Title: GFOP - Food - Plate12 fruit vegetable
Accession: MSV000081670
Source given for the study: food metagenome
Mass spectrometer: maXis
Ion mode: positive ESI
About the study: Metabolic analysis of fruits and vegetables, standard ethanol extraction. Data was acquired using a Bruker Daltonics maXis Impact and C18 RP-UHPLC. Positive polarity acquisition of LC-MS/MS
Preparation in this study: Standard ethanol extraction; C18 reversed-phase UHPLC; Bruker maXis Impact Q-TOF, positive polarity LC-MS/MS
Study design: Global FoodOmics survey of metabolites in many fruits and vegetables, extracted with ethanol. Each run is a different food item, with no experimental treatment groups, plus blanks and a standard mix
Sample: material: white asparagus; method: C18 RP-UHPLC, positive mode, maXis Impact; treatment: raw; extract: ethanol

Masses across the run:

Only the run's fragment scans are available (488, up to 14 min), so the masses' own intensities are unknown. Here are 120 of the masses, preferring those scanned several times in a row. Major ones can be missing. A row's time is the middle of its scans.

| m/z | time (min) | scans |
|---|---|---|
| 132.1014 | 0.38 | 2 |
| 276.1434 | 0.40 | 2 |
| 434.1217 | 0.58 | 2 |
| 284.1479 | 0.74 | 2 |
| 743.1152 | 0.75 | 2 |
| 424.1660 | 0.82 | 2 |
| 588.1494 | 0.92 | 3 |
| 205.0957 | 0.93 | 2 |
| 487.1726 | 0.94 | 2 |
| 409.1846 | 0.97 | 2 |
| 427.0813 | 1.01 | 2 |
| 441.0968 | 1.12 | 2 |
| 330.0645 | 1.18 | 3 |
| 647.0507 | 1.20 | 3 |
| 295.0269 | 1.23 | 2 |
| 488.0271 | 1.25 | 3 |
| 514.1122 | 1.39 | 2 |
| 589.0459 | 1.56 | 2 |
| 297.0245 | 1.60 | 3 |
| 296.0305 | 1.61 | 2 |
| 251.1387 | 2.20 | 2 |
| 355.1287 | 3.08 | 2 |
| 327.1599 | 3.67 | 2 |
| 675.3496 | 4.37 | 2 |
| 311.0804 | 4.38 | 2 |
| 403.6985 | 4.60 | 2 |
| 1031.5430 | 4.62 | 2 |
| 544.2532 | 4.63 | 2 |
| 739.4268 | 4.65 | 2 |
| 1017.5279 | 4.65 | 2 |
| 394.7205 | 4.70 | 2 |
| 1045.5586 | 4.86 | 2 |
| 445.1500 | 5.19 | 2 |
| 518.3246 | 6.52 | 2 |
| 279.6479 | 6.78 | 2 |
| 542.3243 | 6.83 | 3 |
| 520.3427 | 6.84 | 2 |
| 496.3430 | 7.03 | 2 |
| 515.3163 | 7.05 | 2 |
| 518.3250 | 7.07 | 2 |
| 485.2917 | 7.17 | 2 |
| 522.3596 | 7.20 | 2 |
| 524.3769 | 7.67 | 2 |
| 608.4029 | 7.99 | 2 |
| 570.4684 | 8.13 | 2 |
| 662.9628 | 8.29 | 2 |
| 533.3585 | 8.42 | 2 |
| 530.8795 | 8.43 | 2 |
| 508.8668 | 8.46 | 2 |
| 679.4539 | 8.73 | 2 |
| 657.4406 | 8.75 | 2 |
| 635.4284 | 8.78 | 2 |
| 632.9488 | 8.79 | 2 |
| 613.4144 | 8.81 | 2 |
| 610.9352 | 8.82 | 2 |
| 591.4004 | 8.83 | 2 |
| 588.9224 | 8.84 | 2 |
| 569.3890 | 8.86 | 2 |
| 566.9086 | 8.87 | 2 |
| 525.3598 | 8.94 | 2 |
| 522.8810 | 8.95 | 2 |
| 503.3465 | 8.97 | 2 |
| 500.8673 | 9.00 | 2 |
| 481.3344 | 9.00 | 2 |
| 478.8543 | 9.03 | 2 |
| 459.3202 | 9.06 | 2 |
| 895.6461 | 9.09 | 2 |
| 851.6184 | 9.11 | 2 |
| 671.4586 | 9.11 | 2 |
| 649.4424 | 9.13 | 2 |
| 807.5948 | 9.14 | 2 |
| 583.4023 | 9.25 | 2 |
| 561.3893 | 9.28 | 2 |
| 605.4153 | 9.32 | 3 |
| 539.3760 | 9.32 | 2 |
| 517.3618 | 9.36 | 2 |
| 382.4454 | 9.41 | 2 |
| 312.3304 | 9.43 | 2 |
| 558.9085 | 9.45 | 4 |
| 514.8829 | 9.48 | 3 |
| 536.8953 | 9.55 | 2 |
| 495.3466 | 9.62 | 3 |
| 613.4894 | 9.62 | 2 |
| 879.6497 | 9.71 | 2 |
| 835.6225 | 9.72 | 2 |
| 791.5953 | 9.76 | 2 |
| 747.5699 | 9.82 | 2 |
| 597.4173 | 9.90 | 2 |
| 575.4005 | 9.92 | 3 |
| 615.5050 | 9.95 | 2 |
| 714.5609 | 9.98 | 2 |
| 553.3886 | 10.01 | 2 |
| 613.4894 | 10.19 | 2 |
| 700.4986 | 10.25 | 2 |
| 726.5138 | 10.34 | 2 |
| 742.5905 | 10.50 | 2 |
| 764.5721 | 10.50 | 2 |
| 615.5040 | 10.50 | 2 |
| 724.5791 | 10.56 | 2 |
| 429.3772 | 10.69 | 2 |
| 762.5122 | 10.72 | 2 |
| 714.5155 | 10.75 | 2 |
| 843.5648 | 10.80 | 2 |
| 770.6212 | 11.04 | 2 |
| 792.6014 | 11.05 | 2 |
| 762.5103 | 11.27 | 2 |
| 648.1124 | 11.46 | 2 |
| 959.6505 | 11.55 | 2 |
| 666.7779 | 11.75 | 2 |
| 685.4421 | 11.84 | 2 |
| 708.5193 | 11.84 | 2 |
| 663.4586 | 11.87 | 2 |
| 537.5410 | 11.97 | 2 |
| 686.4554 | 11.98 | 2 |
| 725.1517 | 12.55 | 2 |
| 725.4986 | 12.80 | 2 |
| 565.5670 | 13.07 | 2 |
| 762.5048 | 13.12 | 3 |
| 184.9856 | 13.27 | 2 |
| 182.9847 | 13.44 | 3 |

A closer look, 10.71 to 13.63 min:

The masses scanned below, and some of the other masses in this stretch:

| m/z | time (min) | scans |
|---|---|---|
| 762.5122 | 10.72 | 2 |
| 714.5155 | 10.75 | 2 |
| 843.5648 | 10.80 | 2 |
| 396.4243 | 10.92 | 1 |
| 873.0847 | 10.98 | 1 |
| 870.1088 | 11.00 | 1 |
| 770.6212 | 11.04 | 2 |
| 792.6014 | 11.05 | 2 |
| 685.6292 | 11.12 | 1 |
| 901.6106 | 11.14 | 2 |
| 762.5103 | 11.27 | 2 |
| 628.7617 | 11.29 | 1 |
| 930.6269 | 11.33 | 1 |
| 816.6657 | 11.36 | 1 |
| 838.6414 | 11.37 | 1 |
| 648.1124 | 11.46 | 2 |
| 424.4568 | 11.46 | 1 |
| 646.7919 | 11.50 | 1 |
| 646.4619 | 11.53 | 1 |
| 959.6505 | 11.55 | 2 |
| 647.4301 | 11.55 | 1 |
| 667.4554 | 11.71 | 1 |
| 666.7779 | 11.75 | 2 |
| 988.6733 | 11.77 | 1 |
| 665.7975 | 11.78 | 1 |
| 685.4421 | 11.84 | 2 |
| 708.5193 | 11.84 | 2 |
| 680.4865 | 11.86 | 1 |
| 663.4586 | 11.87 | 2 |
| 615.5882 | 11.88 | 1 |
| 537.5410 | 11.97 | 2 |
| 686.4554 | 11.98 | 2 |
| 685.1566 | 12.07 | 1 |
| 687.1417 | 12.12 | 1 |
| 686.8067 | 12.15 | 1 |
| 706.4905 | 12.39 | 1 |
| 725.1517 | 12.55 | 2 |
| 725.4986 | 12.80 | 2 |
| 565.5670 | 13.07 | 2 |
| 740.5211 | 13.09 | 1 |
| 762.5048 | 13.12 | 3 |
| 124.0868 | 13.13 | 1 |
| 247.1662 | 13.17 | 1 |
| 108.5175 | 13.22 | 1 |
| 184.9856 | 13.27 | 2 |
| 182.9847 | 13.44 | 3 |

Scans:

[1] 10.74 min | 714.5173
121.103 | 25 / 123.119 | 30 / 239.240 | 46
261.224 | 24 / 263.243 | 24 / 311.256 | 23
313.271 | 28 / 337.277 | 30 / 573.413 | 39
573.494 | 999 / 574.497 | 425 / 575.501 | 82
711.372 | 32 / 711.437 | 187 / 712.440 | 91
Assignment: Likely formula C40H73O8P ([M+H]+, ion C40H74O8P+). What was isolated is the M+1 isotope of that ion. Confidence 0.71.

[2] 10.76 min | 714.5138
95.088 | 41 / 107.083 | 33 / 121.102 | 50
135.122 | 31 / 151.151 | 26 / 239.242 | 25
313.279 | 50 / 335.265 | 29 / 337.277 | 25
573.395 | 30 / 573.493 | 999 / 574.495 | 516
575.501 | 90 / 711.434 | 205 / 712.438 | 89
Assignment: Composition C39H73NO8P+; not identified further.

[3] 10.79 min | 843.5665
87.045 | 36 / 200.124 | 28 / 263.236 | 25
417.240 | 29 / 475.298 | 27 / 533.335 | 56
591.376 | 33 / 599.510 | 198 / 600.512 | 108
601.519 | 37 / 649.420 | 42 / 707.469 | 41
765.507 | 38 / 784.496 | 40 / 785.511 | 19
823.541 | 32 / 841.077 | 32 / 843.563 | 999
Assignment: Neutral losses: C3H9N to 784.496. By mass alone: 87.045 C4H7O2+.

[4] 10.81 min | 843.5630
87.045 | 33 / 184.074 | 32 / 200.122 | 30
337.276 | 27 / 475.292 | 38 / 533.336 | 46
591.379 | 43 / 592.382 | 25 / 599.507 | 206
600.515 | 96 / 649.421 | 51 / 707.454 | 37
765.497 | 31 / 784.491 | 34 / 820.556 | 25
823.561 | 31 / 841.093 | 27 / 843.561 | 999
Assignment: Neutral losses: HF to 823.561, C3H9N to 784.491. By mass alone: 87.045 C4H7O2+.

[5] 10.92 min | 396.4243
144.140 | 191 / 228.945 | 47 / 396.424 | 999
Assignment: Tentative composition C26H54NO+. A better scan would help confirm this.

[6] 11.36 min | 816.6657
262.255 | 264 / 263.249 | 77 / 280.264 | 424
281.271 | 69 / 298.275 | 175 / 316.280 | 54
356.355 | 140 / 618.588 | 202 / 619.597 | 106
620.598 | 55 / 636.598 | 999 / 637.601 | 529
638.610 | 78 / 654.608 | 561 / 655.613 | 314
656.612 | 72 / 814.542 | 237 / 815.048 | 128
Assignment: Tentative composition C46H90NO10+. A better scan would help confirm this. Confidence 0.62.
Fragment ions:
262.255: C18H32N+
280.264: C18H34NO+
298.275: C18H36NO2+
356.355: C22H46NO2+
619.597: C41H79O3+
620.598: C40H78NO3+
636.598: C40H78NO4+
638.610: C40H80NO4+
654.608: C40H80NO5+

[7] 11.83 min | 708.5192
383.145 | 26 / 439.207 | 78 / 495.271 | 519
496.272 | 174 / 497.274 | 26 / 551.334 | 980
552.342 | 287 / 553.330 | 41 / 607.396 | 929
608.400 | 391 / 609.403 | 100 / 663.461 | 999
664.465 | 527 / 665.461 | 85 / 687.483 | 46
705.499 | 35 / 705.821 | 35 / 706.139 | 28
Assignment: Neutral losses: C2H7N to 663.461. Candidate ion formulas, none certain: C37H75NO9P+, score 0.19.

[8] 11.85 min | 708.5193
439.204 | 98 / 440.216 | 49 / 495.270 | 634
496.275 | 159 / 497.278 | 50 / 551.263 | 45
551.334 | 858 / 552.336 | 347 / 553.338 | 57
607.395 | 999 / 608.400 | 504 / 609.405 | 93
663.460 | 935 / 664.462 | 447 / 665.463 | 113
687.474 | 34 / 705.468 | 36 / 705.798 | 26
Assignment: Neutral losses: C2H7N to 663.460. Candidate ion formulas, none certain: C37H75NO9P+, score 0.28.

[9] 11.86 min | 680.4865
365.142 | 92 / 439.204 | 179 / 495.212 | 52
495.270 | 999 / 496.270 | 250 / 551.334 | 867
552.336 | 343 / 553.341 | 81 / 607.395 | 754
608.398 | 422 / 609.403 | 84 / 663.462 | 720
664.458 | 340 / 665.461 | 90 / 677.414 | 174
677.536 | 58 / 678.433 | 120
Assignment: [M+NH4]+ of C42H63O4P; best candidate, uncertain: Tris(2,4-di-tert-butylphenyl)phosphate, CC(C)(C)c1ccc(OP(=O)(Oc2ccc(C(C)(C)C)cc2C(C)(C)C)Oc2ccc(C(C)(C)C)cc2C(C)(C)C)c(C(C)(C)C)c1. A better scan would help confirm this. Confidence 0.65.
Fragment ions:
439.204: C26H32O4P+
495.270: C30H40O4P+
607.395: C38H56O4P+ (C4H11N lost)
Candidates for C42H63O4P [M+NH4]+, with the chance of each:
Tris(2,4-di-tert-butylphenyl)phosphate, CC(C)(C)c1ccc(OP(=O)(Oc2ccc(C(C)(C)C)cc2C(C)(C)C)Oc2ccc(C(C)(C)C)cc2C(C)(C)C)c(C(C)(C)C)c1 0.65
not listed 0.35

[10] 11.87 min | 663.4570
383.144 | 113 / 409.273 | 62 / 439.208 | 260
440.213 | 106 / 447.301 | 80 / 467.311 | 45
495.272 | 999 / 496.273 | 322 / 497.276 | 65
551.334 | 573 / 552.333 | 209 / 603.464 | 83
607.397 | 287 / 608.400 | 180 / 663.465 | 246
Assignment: Elutes with scan 9, and the two masses fit one molecule, C42H63O4P, as [M+NH4]+ there and [M+H]+ here. The ion is then C42H64O4P+.

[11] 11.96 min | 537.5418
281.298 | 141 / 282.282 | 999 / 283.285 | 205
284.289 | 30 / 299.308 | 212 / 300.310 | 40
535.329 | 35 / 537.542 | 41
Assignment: Likely formula C34H68N2O2 ([M+H]+, ion C34H69N2O2+). A better scan would help confirm this. Confidence 0.80.
Fragment ions:
282.282: C18H36NO+
299.308: C18H39N2O+
Candidates for C34H68N2O2 [M+H]+, with the chance of each:
N-[2-(hexadecanoylamino)ethyl]hexadecanamide, CCCCCCCCCCCCCCCC(=O)NCCNC(=O)CCCCCCCCCCCCCCC 0.46
not listed 0.54

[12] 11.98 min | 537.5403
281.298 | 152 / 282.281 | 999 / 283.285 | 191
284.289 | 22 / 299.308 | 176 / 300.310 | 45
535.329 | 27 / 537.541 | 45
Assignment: [M+H]+ of C34H68N2O2; a weak lead is N-[2-(hexadecanoylamino)ethyl]hexadecanamide, CCCCCCCCCCCCCCCC(=O)NCCNC(=O)CCCCCCCCCCCCCCC or something close to it. Confidence 0.68. Likely class: Fatty Acyls.
Fragment ions:
281.298: C18H37N2+
282.281: C18H36NO+
299.308: C18H39N2O+

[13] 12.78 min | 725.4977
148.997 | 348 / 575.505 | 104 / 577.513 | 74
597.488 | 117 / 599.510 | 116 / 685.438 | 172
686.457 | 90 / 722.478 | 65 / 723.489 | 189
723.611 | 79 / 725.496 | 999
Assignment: Tentative composition C39H73NaO8P+. What was isolated is the M+2 isotope of that ion. Confidence 0.71.

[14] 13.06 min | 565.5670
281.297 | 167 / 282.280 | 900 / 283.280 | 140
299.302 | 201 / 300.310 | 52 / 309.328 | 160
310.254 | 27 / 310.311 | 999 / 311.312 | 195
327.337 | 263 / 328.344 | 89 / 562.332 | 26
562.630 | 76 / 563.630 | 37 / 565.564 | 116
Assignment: [M+H]+ of C36H72N2O2; a weak lead is N-[2-(hexadecanoylamino)ethyl]octadecanamide, CCCCCCCCCCCCCCCCCC(=O)NCCNC(=O)CCCCCCCCCCCCCCC or something close to it. Confidence 0.58. Likely class: Fatty Acyls.
Fragment ions:
281.297: C18H37N2+
282.280: C18H36NO+
299.302: C18H39N2O+
309.328: C20H41N2+
310.311: C20H40NO+
327.337: C20H43N2O+
565.564: precursor

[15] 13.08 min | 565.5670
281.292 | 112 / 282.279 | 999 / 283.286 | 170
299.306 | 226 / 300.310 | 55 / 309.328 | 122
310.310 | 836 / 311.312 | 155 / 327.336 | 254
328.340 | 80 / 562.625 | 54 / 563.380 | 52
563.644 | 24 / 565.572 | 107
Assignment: [M+H]+ of C36H72N2O2; a weak lead is N-[2-(hexadecanoylamino)ethyl]octadecanamide, CCCCCCCCCCCCCCCCCC(=O)NCCNC(=O)CCCCCCCCCCCCCCC or something close to it. Confidence 0.58. Likely class: Fatty Acyls.
Fragment ions:
281.292: C18H37N2+
282.279: C18H36NO+
299.306: C18H39N2O+
309.328: C20H41N2+
310.310: C20H40NO+
327.336: C20H43N2O+
565.572: precursor

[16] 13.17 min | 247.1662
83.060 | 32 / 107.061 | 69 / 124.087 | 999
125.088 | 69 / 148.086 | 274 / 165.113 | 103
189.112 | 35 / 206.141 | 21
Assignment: Tentative composition C12H19N6+. Confidence 0.74.
Fragment ions:
107.061: C6H7N2+
124.087: C6H10N3+
148.086: C8H10N3+ (C4H9N3 lost)
165.113: C8H13N4+ (C4H6N2 lost)

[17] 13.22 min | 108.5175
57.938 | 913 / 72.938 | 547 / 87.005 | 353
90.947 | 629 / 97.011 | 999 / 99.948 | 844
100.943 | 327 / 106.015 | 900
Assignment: Reads as inorganic or metal-containing ion. A better scan would help confirm this. Confidence 0.78.

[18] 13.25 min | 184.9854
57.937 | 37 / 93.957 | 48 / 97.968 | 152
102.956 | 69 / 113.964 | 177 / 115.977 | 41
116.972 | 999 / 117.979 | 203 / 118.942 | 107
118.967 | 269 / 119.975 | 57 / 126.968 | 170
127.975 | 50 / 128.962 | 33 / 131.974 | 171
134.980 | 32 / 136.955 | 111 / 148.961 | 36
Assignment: Reads as inorganic or metal-containing ion. Confidence 0.80.

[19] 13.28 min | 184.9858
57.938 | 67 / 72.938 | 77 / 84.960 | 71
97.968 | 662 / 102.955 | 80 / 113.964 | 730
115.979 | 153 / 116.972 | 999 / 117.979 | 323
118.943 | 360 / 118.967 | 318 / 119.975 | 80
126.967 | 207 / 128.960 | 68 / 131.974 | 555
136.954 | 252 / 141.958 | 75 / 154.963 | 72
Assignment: Reads as inorganic or metal-containing ion. Confidence 0.80.

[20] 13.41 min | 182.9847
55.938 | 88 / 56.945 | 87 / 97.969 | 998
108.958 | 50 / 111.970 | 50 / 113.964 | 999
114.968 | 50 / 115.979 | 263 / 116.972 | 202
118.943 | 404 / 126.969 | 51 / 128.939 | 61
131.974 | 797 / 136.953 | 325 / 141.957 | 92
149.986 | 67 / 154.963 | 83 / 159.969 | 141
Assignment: Reads as inorganic or metal-containing ion. Confidence 0.80.

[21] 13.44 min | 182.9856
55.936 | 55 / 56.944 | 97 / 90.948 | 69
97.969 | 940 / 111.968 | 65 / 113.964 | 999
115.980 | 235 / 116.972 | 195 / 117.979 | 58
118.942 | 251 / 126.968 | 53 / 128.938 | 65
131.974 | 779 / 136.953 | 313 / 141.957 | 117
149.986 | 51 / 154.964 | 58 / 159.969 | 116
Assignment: Reads as inorganic or metal-containing ion. Confidence 0.80.

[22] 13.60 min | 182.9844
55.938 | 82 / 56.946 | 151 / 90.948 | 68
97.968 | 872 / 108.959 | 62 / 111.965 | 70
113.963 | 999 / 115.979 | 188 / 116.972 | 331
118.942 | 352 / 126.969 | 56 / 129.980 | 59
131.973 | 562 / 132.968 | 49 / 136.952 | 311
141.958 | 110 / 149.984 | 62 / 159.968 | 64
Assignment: Reads as inorganic or metal-containing ion. Confidence 0.80.

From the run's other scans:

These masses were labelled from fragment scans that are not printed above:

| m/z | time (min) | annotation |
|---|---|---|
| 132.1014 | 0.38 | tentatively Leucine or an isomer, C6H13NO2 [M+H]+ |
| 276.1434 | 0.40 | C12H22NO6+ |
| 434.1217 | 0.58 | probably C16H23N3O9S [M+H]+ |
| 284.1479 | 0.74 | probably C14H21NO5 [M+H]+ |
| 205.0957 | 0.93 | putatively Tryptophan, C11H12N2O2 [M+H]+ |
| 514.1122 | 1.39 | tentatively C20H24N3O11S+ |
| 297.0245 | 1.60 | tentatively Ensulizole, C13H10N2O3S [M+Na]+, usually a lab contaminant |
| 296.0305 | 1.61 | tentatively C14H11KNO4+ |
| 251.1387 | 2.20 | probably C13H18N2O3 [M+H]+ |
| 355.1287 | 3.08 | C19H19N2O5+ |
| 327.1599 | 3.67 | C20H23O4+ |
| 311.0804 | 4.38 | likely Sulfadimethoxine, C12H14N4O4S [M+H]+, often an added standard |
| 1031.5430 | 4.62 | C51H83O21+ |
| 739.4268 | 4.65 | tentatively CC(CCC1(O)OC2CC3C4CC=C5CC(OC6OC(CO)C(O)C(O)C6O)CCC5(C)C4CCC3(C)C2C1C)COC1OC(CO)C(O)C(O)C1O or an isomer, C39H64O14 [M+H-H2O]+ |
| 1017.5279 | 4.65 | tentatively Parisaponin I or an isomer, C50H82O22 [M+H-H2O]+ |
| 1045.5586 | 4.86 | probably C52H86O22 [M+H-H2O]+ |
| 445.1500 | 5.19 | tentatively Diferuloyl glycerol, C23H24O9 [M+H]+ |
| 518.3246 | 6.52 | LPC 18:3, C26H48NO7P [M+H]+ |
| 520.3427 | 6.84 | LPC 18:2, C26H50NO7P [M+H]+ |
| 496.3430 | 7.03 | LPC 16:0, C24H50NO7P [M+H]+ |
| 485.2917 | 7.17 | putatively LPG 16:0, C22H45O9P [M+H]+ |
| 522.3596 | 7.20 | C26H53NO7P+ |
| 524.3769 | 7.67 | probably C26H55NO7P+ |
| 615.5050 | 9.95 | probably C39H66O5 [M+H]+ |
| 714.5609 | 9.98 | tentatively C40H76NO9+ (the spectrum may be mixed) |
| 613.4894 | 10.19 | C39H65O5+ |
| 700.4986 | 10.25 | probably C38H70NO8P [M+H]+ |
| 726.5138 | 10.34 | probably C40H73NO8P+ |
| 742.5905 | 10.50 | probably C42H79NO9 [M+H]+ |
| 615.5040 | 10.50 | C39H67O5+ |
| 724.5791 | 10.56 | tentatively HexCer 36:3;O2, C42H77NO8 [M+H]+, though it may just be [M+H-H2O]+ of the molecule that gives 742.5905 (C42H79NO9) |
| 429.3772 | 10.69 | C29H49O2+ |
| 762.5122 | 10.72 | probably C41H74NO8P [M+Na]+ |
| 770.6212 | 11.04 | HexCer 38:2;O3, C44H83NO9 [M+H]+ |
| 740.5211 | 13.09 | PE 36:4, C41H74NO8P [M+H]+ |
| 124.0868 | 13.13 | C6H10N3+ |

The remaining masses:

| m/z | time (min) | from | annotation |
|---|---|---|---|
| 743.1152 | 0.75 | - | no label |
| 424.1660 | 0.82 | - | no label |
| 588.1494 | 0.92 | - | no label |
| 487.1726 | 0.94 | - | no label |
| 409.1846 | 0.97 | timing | probably [2M+H]+ of the molecule that gives 205.0957 (putatively Tryptophan) |
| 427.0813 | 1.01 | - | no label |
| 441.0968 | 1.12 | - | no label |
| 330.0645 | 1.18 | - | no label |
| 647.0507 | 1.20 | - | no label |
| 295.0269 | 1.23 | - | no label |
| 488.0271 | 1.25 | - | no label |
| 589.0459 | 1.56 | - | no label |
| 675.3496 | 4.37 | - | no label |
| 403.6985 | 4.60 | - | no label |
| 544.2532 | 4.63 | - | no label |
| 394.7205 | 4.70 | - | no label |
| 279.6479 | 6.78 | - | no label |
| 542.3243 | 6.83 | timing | probably [M+Na]+ of the molecule that gives 520.3427 (LPC 18:2) |
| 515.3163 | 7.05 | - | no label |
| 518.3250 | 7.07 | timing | probably [M+Na]+ of the molecule that gives 496.3430 (LPC 16:0) |
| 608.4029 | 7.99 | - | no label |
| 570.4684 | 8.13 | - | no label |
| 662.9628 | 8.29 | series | probably a PEG-type polymer or detergent, in a series with steps of C2H4O |
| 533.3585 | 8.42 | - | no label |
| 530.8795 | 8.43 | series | probably a PEG-type polymer or detergent, in a series with steps of C2H4O |
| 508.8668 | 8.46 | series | probably a PEG-type polymer or detergent, in a series with steps of C2H4O |
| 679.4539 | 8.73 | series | probably a PEG-type polymer or detergent, in a series with steps of C2H4O |
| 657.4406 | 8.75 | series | probably a PEG-type polymer or detergent, in a series with steps of C2H4O |
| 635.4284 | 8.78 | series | probably a PEG-type polymer or detergent, in a series with steps of C2H4O |
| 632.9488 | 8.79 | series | probably a PEG-type polymer or detergent, in a series with steps of C2H4O |
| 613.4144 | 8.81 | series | probably a PEG-type polymer or detergent, in a series with steps of C2H4O |
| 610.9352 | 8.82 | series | probably a PEG-type polymer or detergent, in a series with steps of C2H4O |
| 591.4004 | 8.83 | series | probably a PEG-type polymer or detergent, in a series with steps of C2H4O |
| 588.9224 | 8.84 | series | probably a PEG-type polymer or detergent, in a series with steps of C2H4O |
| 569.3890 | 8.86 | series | probably a PEG-type polymer or detergent, in a series with steps of C2H4O |
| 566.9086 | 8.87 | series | probably a PEG-type polymer or detergent, in a series with steps of C2H4O |
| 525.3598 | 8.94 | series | probably a PEG-type polymer or detergent, in a series with steps of C2H4O |
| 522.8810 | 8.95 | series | probably a PEG-type polymer or detergent, in a series with steps of C2H4O |
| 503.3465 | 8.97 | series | probably a PEG-type polymer or detergent, in a series with steps of C2H4O |
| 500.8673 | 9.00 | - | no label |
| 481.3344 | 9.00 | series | probably a PEG-type polymer or detergent, in a series with steps of C2H4O |
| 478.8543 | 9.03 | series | probably a PEG-type polymer or detergent, in a series with steps of C2H4O |
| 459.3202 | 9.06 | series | probably a PEG-type polymer or detergent, in a series with steps of C2H4O |
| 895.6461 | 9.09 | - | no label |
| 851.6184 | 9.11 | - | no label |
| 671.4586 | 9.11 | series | probably a PEG-type polymer or detergent, in a series with steps of C2H4O |
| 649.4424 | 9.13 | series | probably a PEG-type polymer or detergent, in a series with steps of C2H4O |
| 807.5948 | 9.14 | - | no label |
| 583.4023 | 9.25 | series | probably a PEG-type polymer or detergent, in a series with steps of C2H4O |
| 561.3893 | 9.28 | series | probably a PEG-type polymer or detergent, in a series with steps of C2H4O |
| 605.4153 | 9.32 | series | probably a PEG-type polymer or detergent, in a series with steps of C2H4O |
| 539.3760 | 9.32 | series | probably a PEG-type polymer or detergent, in a series with steps of C2H4O |
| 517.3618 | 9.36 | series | probably a PEG-type polymer or detergent, in a series with steps of C2H4O |
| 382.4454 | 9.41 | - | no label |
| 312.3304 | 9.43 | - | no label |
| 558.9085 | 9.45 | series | probably a PEG-type polymer or detergent, in a series with steps of C2H4O |
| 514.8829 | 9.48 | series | probably a PEG-type polymer or detergent, in a series with steps of C2H4O |
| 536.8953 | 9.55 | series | probably a PEG-type polymer or detergent, in a series with steps of C2H4O |
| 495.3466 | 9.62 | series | probably a PEG-type polymer or detergent, in a series with steps of C2H4O |
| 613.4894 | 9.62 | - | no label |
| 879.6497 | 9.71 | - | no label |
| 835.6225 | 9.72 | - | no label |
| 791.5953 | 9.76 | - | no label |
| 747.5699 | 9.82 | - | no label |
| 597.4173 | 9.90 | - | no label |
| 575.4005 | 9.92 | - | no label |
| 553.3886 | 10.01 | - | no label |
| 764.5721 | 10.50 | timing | probably [M+Na]+ of the molecule that gives 742.5905 (C42H79NO9) |
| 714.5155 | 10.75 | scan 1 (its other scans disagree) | perhaps an isotope peak of C40H74O8P+ |
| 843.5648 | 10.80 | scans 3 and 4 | no label |
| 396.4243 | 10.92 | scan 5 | tentatively C26H54NO+ |
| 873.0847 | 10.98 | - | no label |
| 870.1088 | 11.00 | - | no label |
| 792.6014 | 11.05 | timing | probably [M+Na]+ of the molecule that gives 770.6212 (HexCer 38:2;O3) |
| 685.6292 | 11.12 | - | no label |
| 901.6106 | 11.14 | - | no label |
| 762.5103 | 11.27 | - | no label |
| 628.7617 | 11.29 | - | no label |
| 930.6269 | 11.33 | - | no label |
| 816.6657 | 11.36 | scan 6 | tentatively C46H90NO10+ |
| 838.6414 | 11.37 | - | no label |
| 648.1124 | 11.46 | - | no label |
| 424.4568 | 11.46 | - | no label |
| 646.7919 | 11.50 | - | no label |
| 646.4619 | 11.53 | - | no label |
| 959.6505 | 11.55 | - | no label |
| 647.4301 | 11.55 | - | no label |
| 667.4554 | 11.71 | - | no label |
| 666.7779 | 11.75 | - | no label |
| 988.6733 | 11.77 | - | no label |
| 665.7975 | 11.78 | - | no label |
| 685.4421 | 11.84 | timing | probably [M+Na]+ of the molecule that gives 680.4865 (tentatively Tris(2,4-di-tert-butylphenyl)phosphate), usually a lab contaminant |
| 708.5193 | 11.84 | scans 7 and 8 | no label |
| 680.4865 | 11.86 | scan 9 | tentatively Tris(2,4-di-tert-butylphenyl)phosphate, C42H63O4P [M+NH4]+, usually a lab contaminant |
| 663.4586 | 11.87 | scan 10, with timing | probably [M+H]+ of the molecule that gives 680.4865 (tentatively Tris(2,4-di-tert-butylphenyl)phosphate), usually a lab contaminant |
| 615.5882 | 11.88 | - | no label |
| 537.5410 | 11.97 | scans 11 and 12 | tentatively N-[2-(hexadecanoylamino)ethyl]hexadecanamide or an isomer, C34H68N2O2 [M+H]+, usually a lab contaminant |
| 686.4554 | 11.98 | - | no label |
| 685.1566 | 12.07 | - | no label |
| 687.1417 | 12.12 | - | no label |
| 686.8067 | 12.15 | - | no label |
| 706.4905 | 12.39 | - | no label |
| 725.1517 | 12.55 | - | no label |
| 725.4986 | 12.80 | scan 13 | perhaps an isotope peak of C39H73NaO8P+ |
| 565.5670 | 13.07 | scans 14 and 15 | tentatively N-[2-(hexadecanoylamino)ethyl]octadecanamide or an isomer, C36H72N2O2 [M+H]+, usually a lab contaminant |
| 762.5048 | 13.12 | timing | probably [M+Na]+ of the molecule that gives 740.5211 (PE 36:4) |
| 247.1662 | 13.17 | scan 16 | tentatively C12H19N6+ |
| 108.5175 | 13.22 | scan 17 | probably an inorganic or metal-containing ion |
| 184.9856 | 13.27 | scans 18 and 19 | probably an inorganic or metal-containing ion |
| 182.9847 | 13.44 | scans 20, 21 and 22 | probably an inorganic or metal-containing ion |

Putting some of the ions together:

- At 0.93 min, 2 masses probably come from one molecule, putatively Tryptophan (C11H12N2O2): 205.0957 [M+H]+ and 409.1846 [2M+H]+.
- At 6.84 min, 2 masses probably come from one molecule, LPC 18:2 (C26H50NO7P): 520.3427 [M+H]+ and 542.3243 [M+Na]+.
- At 7.03 min, 2 masses probably come from one molecule, LPC 16:0 (C24H50NO7P): 496.3430 [M+H]+ and 518.3250 [M+Na]+.
- At 10.50 min, 2 masses probably come from one molecule, C42H79NO9: 742.5905 [M+H]+ and 764.5721 [M+Na]+.
- At 11.04 min, 2 masses probably come from one molecule, HexCer 38:2;O3 (C44H83NO9): 770.6212 [M+H]+ and 792.6014 [M+Na]+.
- At 11.86 min, 3 masses probably come from one molecule, tentatively Tris(2,4-di-tert-butylphenyl)phosphate (C42H63O4P), usually a lab contaminant: 680.4865 [M+NH4]+, 663.4586 [M+H]+ and 685.4421 [M+Na]+.
- At 13.09 min, 2 masses probably come from one molecule, PE 36:4 (C41H74NO8P): 740.5211 [M+H]+ and 762.5048 [M+Na]+.